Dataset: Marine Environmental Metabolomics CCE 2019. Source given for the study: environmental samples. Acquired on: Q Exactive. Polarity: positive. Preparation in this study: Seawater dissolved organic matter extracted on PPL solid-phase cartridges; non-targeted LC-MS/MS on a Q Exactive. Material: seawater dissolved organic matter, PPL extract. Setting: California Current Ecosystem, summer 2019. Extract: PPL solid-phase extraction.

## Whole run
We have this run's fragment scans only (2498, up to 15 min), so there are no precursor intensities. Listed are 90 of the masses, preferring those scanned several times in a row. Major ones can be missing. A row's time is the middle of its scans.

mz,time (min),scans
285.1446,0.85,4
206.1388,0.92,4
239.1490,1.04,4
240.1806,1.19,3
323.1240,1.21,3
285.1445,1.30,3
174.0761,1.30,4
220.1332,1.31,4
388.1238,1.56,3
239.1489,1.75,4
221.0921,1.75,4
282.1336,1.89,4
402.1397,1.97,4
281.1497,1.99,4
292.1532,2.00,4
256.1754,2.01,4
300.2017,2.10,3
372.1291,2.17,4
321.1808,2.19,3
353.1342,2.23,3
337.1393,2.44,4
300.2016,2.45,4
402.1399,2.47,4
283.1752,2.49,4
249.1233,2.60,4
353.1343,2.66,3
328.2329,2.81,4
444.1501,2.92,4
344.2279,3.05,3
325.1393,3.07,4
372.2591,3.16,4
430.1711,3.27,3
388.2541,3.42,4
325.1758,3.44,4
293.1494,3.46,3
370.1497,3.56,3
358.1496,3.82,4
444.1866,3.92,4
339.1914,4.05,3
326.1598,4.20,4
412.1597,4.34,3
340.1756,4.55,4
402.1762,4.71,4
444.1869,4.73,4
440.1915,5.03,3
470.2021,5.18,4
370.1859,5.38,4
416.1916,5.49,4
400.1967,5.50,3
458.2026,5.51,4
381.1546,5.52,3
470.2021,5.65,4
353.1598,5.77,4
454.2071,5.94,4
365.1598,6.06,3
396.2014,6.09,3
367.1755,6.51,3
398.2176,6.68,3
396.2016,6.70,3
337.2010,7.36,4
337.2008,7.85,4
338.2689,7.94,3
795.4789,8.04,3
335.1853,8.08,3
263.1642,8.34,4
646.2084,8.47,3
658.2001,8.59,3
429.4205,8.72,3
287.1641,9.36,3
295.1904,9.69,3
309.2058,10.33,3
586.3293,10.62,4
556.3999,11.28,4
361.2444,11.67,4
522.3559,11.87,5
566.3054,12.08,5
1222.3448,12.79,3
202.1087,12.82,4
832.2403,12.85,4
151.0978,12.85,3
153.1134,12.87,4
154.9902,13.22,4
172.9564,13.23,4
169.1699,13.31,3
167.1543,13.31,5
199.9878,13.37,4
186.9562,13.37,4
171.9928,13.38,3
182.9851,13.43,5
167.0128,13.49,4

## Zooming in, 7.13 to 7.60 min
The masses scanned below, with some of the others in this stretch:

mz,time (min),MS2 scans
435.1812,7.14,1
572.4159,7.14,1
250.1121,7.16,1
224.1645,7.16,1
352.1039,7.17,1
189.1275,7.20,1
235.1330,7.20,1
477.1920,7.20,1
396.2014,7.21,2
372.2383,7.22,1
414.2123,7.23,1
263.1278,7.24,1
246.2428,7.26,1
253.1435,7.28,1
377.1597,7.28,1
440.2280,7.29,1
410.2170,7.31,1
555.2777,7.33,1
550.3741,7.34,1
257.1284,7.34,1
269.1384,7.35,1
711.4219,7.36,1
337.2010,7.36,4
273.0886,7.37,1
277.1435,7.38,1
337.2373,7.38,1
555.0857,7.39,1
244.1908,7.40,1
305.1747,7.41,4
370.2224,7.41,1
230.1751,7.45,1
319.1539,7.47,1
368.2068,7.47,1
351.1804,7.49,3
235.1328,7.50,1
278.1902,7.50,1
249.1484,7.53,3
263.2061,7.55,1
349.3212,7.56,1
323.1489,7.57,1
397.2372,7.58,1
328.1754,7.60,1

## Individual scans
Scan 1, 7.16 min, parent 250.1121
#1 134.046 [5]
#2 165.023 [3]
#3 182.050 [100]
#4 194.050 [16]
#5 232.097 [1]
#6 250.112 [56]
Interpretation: [M+H]+ of C11H15N5S; best candidate, uncertain: N-(3-methylbut-2-enyl)-2-methylsulfanyl-7H-purin-6-amine, CSc1nc(NCC=C(C)C)c2[nH]cnc2n1. Estimated probability 0.61.
Peaks:
- 134.046 C5H4N5+
- 182.050 C6H8N5S+ (loss of C5H8)
- 194.050 C7H8N5S+ (loss of C4H8)
- 250.112 C11H16N5S+ (precursor)
Structure candidates for C11H15N5S [M+H]+, most likely first:
- 61% N-(3-methylbut-2-enyl)-2-methylsulfanyl-7H-purin-6-amine, CSc1nc(NCC=C(C)C)c2[nH]cnc2n1
- 39% other

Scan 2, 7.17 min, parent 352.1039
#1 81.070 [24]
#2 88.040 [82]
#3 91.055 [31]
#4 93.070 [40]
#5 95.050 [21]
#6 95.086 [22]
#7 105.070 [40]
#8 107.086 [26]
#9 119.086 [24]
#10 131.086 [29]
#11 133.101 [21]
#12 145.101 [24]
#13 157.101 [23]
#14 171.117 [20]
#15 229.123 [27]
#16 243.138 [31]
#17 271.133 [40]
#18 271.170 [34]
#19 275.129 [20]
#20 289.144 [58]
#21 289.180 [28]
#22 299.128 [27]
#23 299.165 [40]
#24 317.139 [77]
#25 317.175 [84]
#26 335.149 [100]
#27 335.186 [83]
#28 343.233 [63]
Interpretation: Fragments with one fitting formula: 171.117 C13H15+, 157.101 C12H13+, 131.086 C10H11+, 119.086 C9H11+, 107.086 C8H11+, 105.070 C8H9+, 95.086 C7H11+, 95.050 C6H7O+, 93.070 C7H9+, 91.055 C7H7+, 88.040 C3H6NO2+, 81.070 C6H9+. Possible markers: 91.055 (benzyl or tropylium).

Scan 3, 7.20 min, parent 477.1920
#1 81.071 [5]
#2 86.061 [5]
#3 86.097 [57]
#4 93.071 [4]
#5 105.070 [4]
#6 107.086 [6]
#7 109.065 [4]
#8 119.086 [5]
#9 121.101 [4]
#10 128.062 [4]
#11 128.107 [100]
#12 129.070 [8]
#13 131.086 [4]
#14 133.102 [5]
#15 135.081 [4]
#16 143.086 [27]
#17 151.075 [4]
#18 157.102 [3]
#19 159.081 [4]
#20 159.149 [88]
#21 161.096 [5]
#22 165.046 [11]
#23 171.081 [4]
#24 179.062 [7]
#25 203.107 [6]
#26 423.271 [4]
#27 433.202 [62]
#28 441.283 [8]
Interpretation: Fragments with one fitting formula: 159.149 C8H19N2O+, 143.086 C11H11+, 129.070 C10H9+, 128.107 C7H14NO+, 107.086 C8H11+, 86.097 C5H12N+, 86.061 C4H8NO+. Possible markers: 86.097 (leucine or isoleucine immonium).

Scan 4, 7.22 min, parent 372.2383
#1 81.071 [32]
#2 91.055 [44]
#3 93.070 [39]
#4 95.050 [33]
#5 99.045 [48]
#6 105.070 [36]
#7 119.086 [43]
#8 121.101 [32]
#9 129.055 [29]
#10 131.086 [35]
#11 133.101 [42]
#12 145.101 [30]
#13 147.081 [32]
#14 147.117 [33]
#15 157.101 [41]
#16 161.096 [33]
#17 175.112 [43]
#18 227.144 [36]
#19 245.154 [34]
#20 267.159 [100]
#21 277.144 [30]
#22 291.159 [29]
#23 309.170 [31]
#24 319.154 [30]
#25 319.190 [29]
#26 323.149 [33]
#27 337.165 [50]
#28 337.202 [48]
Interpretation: C19H34NO6+; most likely C19H30O6 as [M+NH4]+. No structure assigned. Estimated probability 0.96.
Peaks:
- 81.071 C6H9+
- 91.055 C7H7+
- 93.070 C7H9+
- 95.050 C6H7O+
- 99.045 C5H7O2+
- 105.070 C8H9+
- 119.086 C9H11+
- 121.101 C9H13+
- 129.055 C6H9O3+
- 131.086 C10H11+
- 147.081 C10H11O+
- 147.117 C11H15+
- 157.101 C12H13+
- 161.096 C11H13O+
- 175.112 C12H15O+
- 227.144 C16H19O+
- 245.154 C16H21O2+
- 267.159 C15H23O4+
- 277.144 C16H21O4+
- 291.159 C17H23O4+
- 309.170 C17H25O5+
- 319.190 C19H27O4+ (loss of 2 H2O + NH3)
- 337.202 C19H29O5+ (loss of H2O + NH3)

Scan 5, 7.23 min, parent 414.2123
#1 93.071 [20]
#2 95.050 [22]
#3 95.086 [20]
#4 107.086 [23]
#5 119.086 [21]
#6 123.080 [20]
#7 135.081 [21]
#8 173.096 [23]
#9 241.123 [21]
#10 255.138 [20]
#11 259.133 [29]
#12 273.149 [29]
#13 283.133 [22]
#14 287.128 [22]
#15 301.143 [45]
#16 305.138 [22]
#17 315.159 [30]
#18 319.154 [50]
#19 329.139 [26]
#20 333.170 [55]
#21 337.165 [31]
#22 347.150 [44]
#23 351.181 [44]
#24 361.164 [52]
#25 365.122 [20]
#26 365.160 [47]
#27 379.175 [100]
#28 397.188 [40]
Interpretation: C20H32NO8+; most likely C20H28O8 as [M+NH4]+. No structure assigned. Estimated probability 0.97.
Peaks:
- 93.071 C7H9+
- 95.050 C6H7O+
- 95.086 C7H11+
- 107.086 C8H11+
- 119.086 C9H11+
- 123.080 C8H11O+
- 135.081 C9H11O+
- 173.096 C12H13O+
- 255.138 C17H19O2+
- 273.149 C17H21O3+
- 283.133 C18H19O3+
- 287.128 C17H19O4+
- 301.143 C18H21O4+
- 315.159 C19H23O4+
- 319.154 C18H23O5+
- 329.139 C19H21O5+
- 333.170 C19H25O5+
- 337.165 C18H25O6+ (loss of C2H7NO2)
- 347.150 C19H23O6+
- 351.181 C19H27O6+ (loss of CH5NO2)
- 365.160 C19H25O7+

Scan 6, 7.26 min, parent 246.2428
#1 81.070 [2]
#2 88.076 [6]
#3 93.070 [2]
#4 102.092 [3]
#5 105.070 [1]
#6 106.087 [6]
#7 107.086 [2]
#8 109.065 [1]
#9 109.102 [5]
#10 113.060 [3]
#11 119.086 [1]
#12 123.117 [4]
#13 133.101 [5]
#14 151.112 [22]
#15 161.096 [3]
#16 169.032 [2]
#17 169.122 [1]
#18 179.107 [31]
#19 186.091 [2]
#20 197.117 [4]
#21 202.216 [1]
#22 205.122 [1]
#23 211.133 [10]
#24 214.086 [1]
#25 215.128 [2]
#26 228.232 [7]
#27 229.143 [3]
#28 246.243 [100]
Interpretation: The ion is C14H32NO2+.

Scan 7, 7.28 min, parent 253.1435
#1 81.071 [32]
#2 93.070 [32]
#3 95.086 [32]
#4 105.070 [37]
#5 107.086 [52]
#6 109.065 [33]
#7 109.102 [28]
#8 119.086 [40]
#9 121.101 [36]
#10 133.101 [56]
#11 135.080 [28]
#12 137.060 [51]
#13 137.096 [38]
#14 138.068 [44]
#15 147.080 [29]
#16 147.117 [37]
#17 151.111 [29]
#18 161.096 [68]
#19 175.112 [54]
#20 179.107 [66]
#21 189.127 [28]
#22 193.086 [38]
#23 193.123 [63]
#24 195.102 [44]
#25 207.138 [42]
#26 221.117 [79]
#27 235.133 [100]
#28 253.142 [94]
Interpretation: Precursor loses H2O to 235.133, CH4O to 221.117, C2H4O2 to 193.123, C6H10O4 to 107.086. Fragments with one fitting formula: 161.096 C11H13O+, 147.117 C11H15+, 147.080 C10H11O+, 137.096 C9H13O+, 135.080 C9H11O+, 121.101 C9H13+, 119.086 C9H11+, 109.102 C8H13+, 109.065 C7H9O+, 107.086 C8H11+, 105.070 C8H9+, 95.086 C7H11+, 93.070 C7H9+, 81.071 C6H9+.

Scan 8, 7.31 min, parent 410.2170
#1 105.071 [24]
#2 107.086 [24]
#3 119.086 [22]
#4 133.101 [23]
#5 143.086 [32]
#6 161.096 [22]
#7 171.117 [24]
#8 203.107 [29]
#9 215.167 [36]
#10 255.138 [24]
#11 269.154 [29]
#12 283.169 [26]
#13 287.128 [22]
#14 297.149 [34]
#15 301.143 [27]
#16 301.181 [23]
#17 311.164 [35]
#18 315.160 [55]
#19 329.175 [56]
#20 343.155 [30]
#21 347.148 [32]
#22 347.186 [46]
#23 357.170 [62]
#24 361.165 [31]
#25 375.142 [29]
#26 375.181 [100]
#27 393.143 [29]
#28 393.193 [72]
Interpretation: Precursor loses H2O + NH3 to 375.181. Fragments with one fitting formula: 171.117 C13H15+, 143.086 C11H11+, 119.086 C9H11+, 107.086 C8H11+, 105.071 C8H9+.

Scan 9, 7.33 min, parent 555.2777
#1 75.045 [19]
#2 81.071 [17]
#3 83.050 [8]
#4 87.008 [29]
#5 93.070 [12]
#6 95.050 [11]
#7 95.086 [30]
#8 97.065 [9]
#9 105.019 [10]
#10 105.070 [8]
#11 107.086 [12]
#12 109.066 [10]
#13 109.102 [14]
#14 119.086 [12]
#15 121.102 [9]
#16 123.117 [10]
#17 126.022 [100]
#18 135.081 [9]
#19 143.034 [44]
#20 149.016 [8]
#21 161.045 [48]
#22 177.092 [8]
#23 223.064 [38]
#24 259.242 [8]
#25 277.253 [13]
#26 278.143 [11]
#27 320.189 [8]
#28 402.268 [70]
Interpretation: C24H47N2O8S2+; most likely C24H46N2O8S2 as [M+H]+. No structure assigned. This scan alone may not settle the call. Estimated probability 0.71.
Peaks:
- 75.045 C3H7O2+
- 81.071 C6H9+
- 83.050 C5H7O+
- 87.008 C3H3O3+
- 93.070 C7H9+
- 95.050 C6H7O+
- 95.086 C7H11+
- 97.065 C6H9O+
- 105.019 C3H5O4+
- 105.070 C8H9+
- 107.086 C8H11+
- 109.066 C7H9O+
- 109.102 C8H13+
- 119.086 C9H11+
- 121.102 C9H13+
- 123.117 C9H15+
- 126.022 C2H8NO3S+
- 135.081 C9H11O+
- 143.034 C6H7O4+
- 161.045 C6H9O5+
- 177.092 C11H13O2+
- 259.242 C19H31+
- 277.253 C19H33O+
- 278.143 C12H24NO4S+
- 320.189 C15H30NO4S+
- 402.268 C21H40NO4S+

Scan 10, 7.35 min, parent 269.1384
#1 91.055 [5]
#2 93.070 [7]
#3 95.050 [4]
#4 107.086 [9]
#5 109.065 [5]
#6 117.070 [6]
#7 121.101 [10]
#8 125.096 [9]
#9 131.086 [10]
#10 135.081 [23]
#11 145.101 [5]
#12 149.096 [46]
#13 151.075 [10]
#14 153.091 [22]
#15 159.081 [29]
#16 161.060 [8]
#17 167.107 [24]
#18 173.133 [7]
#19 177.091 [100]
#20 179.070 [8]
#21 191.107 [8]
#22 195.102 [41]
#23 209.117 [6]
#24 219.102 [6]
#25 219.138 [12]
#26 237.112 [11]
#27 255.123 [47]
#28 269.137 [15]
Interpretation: C14H21O5+; most likely C14H20O5 as [M+H]+. No structure assigned. Estimated probability 0.88.
Peaks:
- 91.055 C7H7+
- 93.070 C7H9+
- 95.050 C6H7O+
- 107.086 C8H11+
- 109.065 C7H9O+
- 117.070 C9H9+
- 121.101 C9H13+
- 125.096 C8H13O+
- 131.086 C10H11+
- 135.081 C9H11O+
- 149.096 C10H13O+
- 151.075 C9H11O2+
- 153.091 C9H13O2+
- 159.081 C11H11O+
- 167.107 C10H15O2+
- 173.133 C13H17+ (loss of CH4O5)
- 177.091 C11H13O2+ (loss of C3H8O3)
- 179.070 C10H11O3+ (loss of C4H10O2)
- 191.107 C12H15O2+ (loss of C2H6O3)
- 195.102 C11H15O3+ (loss of C3H6O2)
- 219.102 C13H15O3+
- 237.112 C13H17O4+ (loss of CH4O)
- 255.123 C13H19O5+ (loss of CH2)
- 269.137 C14H21O5+ (precursor)

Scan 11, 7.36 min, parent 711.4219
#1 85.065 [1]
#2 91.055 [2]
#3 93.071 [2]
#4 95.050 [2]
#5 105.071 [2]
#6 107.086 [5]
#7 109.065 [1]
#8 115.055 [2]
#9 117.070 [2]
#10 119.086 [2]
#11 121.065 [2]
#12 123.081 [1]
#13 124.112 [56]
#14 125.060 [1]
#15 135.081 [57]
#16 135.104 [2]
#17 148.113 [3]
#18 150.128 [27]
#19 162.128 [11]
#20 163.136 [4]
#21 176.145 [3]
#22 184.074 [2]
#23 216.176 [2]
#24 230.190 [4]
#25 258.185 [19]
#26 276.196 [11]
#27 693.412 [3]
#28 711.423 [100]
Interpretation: Tentative formulas, best first: C40H59N2O9+, score 0.53. Top candidate: [M+H]+ of C40H58N2O9. Assuming C40H59N2O9+: assigned product ions: 693.412 C40H57N2O8+, 276.196 C17H26NO2+, 258.185 C17H24NO+, 176.145 C12H18N+, 162.128 C11H16N+, 150.128 C10H16N+, 148.113 C10H14N+, 135.081 C9H11O+, 124.112 C8H14N+, 107.086 C8H11+.

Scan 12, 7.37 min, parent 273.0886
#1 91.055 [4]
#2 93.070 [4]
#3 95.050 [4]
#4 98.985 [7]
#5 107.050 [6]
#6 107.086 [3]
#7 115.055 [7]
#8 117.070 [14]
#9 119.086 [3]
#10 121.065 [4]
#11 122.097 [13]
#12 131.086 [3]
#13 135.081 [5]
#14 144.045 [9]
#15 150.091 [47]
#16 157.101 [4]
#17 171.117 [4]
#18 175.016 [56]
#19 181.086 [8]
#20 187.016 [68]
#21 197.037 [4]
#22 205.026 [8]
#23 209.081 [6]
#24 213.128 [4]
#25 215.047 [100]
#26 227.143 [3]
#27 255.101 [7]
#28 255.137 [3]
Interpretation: Best ion formula, uncertain: C12H18O5P+. This scan alone may not settle the call. Estimated probability 0.76.
Peaks:
- 93.070 C7H9+
- 98.985 H4O4P+
- 107.050 C7H7O+
- 115.055 C9H7+
- 117.070 C9H9+
- 121.065 C8H9O+
- 135.081 C9H11O+
- 175.016 C6H8O4P+ (loss of C6H10O)
- 187.016 C7H8O4P+ (loss of C5H10O)
- 197.037 C9H10O3P+ (loss of C3H8O2)
- 205.026 C7H10O5P+ (loss of C5H8)
- 215.047 C9H12O4P+ (loss of C3H6O)

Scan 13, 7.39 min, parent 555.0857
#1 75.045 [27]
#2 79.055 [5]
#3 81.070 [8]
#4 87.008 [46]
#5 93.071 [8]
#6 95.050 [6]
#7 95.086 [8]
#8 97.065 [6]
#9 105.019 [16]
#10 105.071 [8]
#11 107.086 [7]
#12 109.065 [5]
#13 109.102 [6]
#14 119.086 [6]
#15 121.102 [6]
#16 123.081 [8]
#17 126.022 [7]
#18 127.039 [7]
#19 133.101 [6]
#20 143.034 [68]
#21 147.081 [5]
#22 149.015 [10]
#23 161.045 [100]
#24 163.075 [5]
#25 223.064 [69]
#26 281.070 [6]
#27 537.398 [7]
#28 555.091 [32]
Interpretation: Tentative formulas, best first: C18H24N2O16P+, score 0.08. Fragments with one fitting formula: 161.045 C6H9O5+, 143.034 C6H7O4+, 127.039 C6H7O3+, 123.081 C8H11O+, 121.102 C9H13+, 119.086 C9H11+, 109.102 C8H13+, 109.065 C7H9O+, 107.086 C8H11+, 105.071 C8H9+, 105.019 C3H5O4+, 97.065 C6H9O+, 95.086 C7H11+, 95.050 C6H7O+, 93.071 C7H9+, 87.008 C3H3O3+, 81.070 C6H9+.

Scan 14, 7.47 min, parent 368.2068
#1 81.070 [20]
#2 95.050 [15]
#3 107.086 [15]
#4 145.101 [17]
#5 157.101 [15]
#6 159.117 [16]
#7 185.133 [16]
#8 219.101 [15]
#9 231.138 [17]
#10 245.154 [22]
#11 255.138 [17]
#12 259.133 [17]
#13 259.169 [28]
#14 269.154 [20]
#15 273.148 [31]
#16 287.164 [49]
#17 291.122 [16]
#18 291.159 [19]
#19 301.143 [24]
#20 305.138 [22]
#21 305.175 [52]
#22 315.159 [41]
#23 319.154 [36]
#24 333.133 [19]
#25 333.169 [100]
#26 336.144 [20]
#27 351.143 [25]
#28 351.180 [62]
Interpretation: C19H30NO6+; most likely C19H26O6 as [M+NH4]+. No structure assigned. Estimated probability 0.96.
Peaks:
- 81.070 C6H9+
- 95.050 C6H7O+
- 107.086 C8H11+
- 157.101 C12H13+
- 159.117 C12H15+
- 185.133 C14H17+
- 219.101 C13H15O3+
- 245.154 C16H21O2+
- 255.138 C17H19O2+
- 259.133 C16H19O3+
- 259.169 C17H23O2+
- 269.154 C18H21O2+
- 287.164 C18H23O3+
- 305.138 C17H21O5+
- 305.175 C18H25O4+ (loss of CH5NO2)
- 319.154 C18H23O5+

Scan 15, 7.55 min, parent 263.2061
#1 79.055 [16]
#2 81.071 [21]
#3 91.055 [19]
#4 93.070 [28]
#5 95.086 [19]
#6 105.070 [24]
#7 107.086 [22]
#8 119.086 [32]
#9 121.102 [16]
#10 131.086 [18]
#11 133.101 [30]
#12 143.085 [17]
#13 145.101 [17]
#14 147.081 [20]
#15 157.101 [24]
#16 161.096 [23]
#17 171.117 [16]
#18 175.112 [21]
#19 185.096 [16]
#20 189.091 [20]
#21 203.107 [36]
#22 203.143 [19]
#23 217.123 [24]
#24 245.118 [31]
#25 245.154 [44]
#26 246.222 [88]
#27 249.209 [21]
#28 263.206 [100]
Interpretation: Not annotated.

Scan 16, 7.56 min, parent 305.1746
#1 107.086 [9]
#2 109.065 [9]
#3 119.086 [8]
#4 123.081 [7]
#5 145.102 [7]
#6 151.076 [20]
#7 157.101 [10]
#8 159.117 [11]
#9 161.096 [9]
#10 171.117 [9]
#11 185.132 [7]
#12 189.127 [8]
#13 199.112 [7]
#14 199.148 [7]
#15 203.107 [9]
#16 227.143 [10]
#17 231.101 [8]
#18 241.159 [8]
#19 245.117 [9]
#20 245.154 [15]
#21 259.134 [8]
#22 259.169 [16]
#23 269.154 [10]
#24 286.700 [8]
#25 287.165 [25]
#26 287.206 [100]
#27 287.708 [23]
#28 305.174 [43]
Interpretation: The ion is C18H25O4+.

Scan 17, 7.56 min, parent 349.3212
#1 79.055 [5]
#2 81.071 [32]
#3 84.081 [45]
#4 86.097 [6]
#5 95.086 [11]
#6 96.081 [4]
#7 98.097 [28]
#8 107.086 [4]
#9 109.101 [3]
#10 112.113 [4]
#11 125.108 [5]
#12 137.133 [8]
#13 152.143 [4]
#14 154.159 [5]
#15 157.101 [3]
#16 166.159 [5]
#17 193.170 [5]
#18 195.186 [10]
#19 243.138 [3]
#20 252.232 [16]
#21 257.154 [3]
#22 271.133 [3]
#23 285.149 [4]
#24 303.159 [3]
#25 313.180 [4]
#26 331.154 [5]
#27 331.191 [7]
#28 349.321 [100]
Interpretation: Best ion formula, uncertain: C22H41N2O+. This spectrum alone may not be enough to confirm it. Estimated probability 0.61.
Peaks:
- 79.055 C6H7+
- 81.071 C6H9+
- 84.081 C5H10N+
- 86.097 C5H12N+
- 95.086 C7H11+
- 96.081 C6H10N+
- 98.097 C6H12N+
- 107.086 C8H11+
- 109.101 C8H13+
- 112.113 C7H14N+
- 125.108 C7H13N2+
- 137.133 C10H17+
- 152.143 C10H18N+
- 154.159 C10H20N+
- 157.101 C12H13+
- 166.159 C11H20N+
- 193.170 C12H21N2+
- 195.186 C12H23N2+
- 252.232 C16H30NO+ (loss of C6H11N)
- 349.321 C22H41N2O+ (precursor)

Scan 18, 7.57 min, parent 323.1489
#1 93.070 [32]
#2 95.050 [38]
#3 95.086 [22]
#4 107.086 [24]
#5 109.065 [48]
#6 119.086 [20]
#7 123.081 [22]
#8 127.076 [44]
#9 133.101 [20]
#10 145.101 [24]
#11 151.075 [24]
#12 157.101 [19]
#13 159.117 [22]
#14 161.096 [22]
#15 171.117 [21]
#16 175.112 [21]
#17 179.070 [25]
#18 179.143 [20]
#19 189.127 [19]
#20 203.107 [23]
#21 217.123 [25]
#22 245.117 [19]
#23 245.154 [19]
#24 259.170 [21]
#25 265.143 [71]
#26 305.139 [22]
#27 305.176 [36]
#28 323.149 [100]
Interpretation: C17H23O6+; most likely C17H22O6 as [M+H]+. No structure assigned. Estimated probability 0.81.
Peaks:
- 93.070 C7H9+
- 95.050 C6H7O+
- 95.086 C7H11+
- 107.086 C8H11+
- 109.065 C7H9O+
- 119.086 C9H11+
- 123.081 C8H11O+
- 127.076 C7H11O2+
- 151.075 C9H11O2+
- 157.101 C12H13+
- 159.117 C12H15+
- 161.096 C11H13O+
- 171.117 C13H15+
- 175.112 C12H15O+
- 179.070 C10H11O3+
- 179.143 C12H19O+
- 189.127 C13H17O+
- 203.107 C13H15O2+
- 217.123 C14H17O2+
- 245.117 C15H17O3+ (loss of C2H6O3)
- 245.154 C16H21O2+ (loss of CH2O4)
- 265.143 C15H21O4+ (loss of C2H2O2)
- 305.139 C17H21O5+ (loss of H2O)
- 323.149 C17H23O6+ (precursor)

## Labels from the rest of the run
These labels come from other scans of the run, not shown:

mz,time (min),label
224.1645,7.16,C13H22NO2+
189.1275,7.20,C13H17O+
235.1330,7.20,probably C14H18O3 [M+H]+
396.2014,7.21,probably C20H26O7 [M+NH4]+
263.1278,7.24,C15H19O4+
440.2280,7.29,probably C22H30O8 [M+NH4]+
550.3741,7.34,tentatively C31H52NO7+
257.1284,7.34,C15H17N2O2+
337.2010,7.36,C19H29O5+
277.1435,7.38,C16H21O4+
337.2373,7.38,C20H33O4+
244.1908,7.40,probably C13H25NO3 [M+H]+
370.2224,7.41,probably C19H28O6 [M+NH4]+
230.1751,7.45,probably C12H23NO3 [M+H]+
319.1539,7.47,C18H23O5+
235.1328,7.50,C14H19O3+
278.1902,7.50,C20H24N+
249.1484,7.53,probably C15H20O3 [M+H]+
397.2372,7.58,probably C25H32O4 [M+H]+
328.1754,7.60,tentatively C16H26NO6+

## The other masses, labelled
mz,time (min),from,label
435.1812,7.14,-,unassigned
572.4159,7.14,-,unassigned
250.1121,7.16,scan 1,"tentatively N-(3-methylbut-2-enyl)-2-methylsulfanyl-7H-purin-6-amine, C11H15N5S [M+H]+"
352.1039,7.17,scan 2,unassigned
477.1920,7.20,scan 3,unassigned
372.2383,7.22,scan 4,probably C19H30O6 [M+NH4]+
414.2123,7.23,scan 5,probably C20H28O8 [M+NH4]+
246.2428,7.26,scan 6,probably C14H32NO2+
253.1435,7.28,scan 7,unassigned
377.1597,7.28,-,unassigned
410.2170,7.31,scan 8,unassigned
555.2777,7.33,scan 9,probably C24H46N2O8S2 [M+H]+
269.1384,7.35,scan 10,probably C14H20O5 [M+H]+
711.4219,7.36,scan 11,unassigned
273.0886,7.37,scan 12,tentatively C12H18O5P+
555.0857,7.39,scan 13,unassigned
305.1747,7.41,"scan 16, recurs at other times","probably C18H25O4+ (perhaps background, or a peak's tail)"
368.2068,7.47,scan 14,probably C19H26O6 [M+NH4]+
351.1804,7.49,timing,probably [M+H]+ of the molecule that gives 368.2068 (C19H26O6)
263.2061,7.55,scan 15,unassigned
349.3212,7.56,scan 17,tentatively C22H41N2O+
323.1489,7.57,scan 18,probably C17H22O6 [M+H]+

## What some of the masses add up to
- At 7.47 min, 2 masses probably come from one molecule, C19H26O6: 368.2068 [M+NH4]+ and 351.1804 [M+H]+.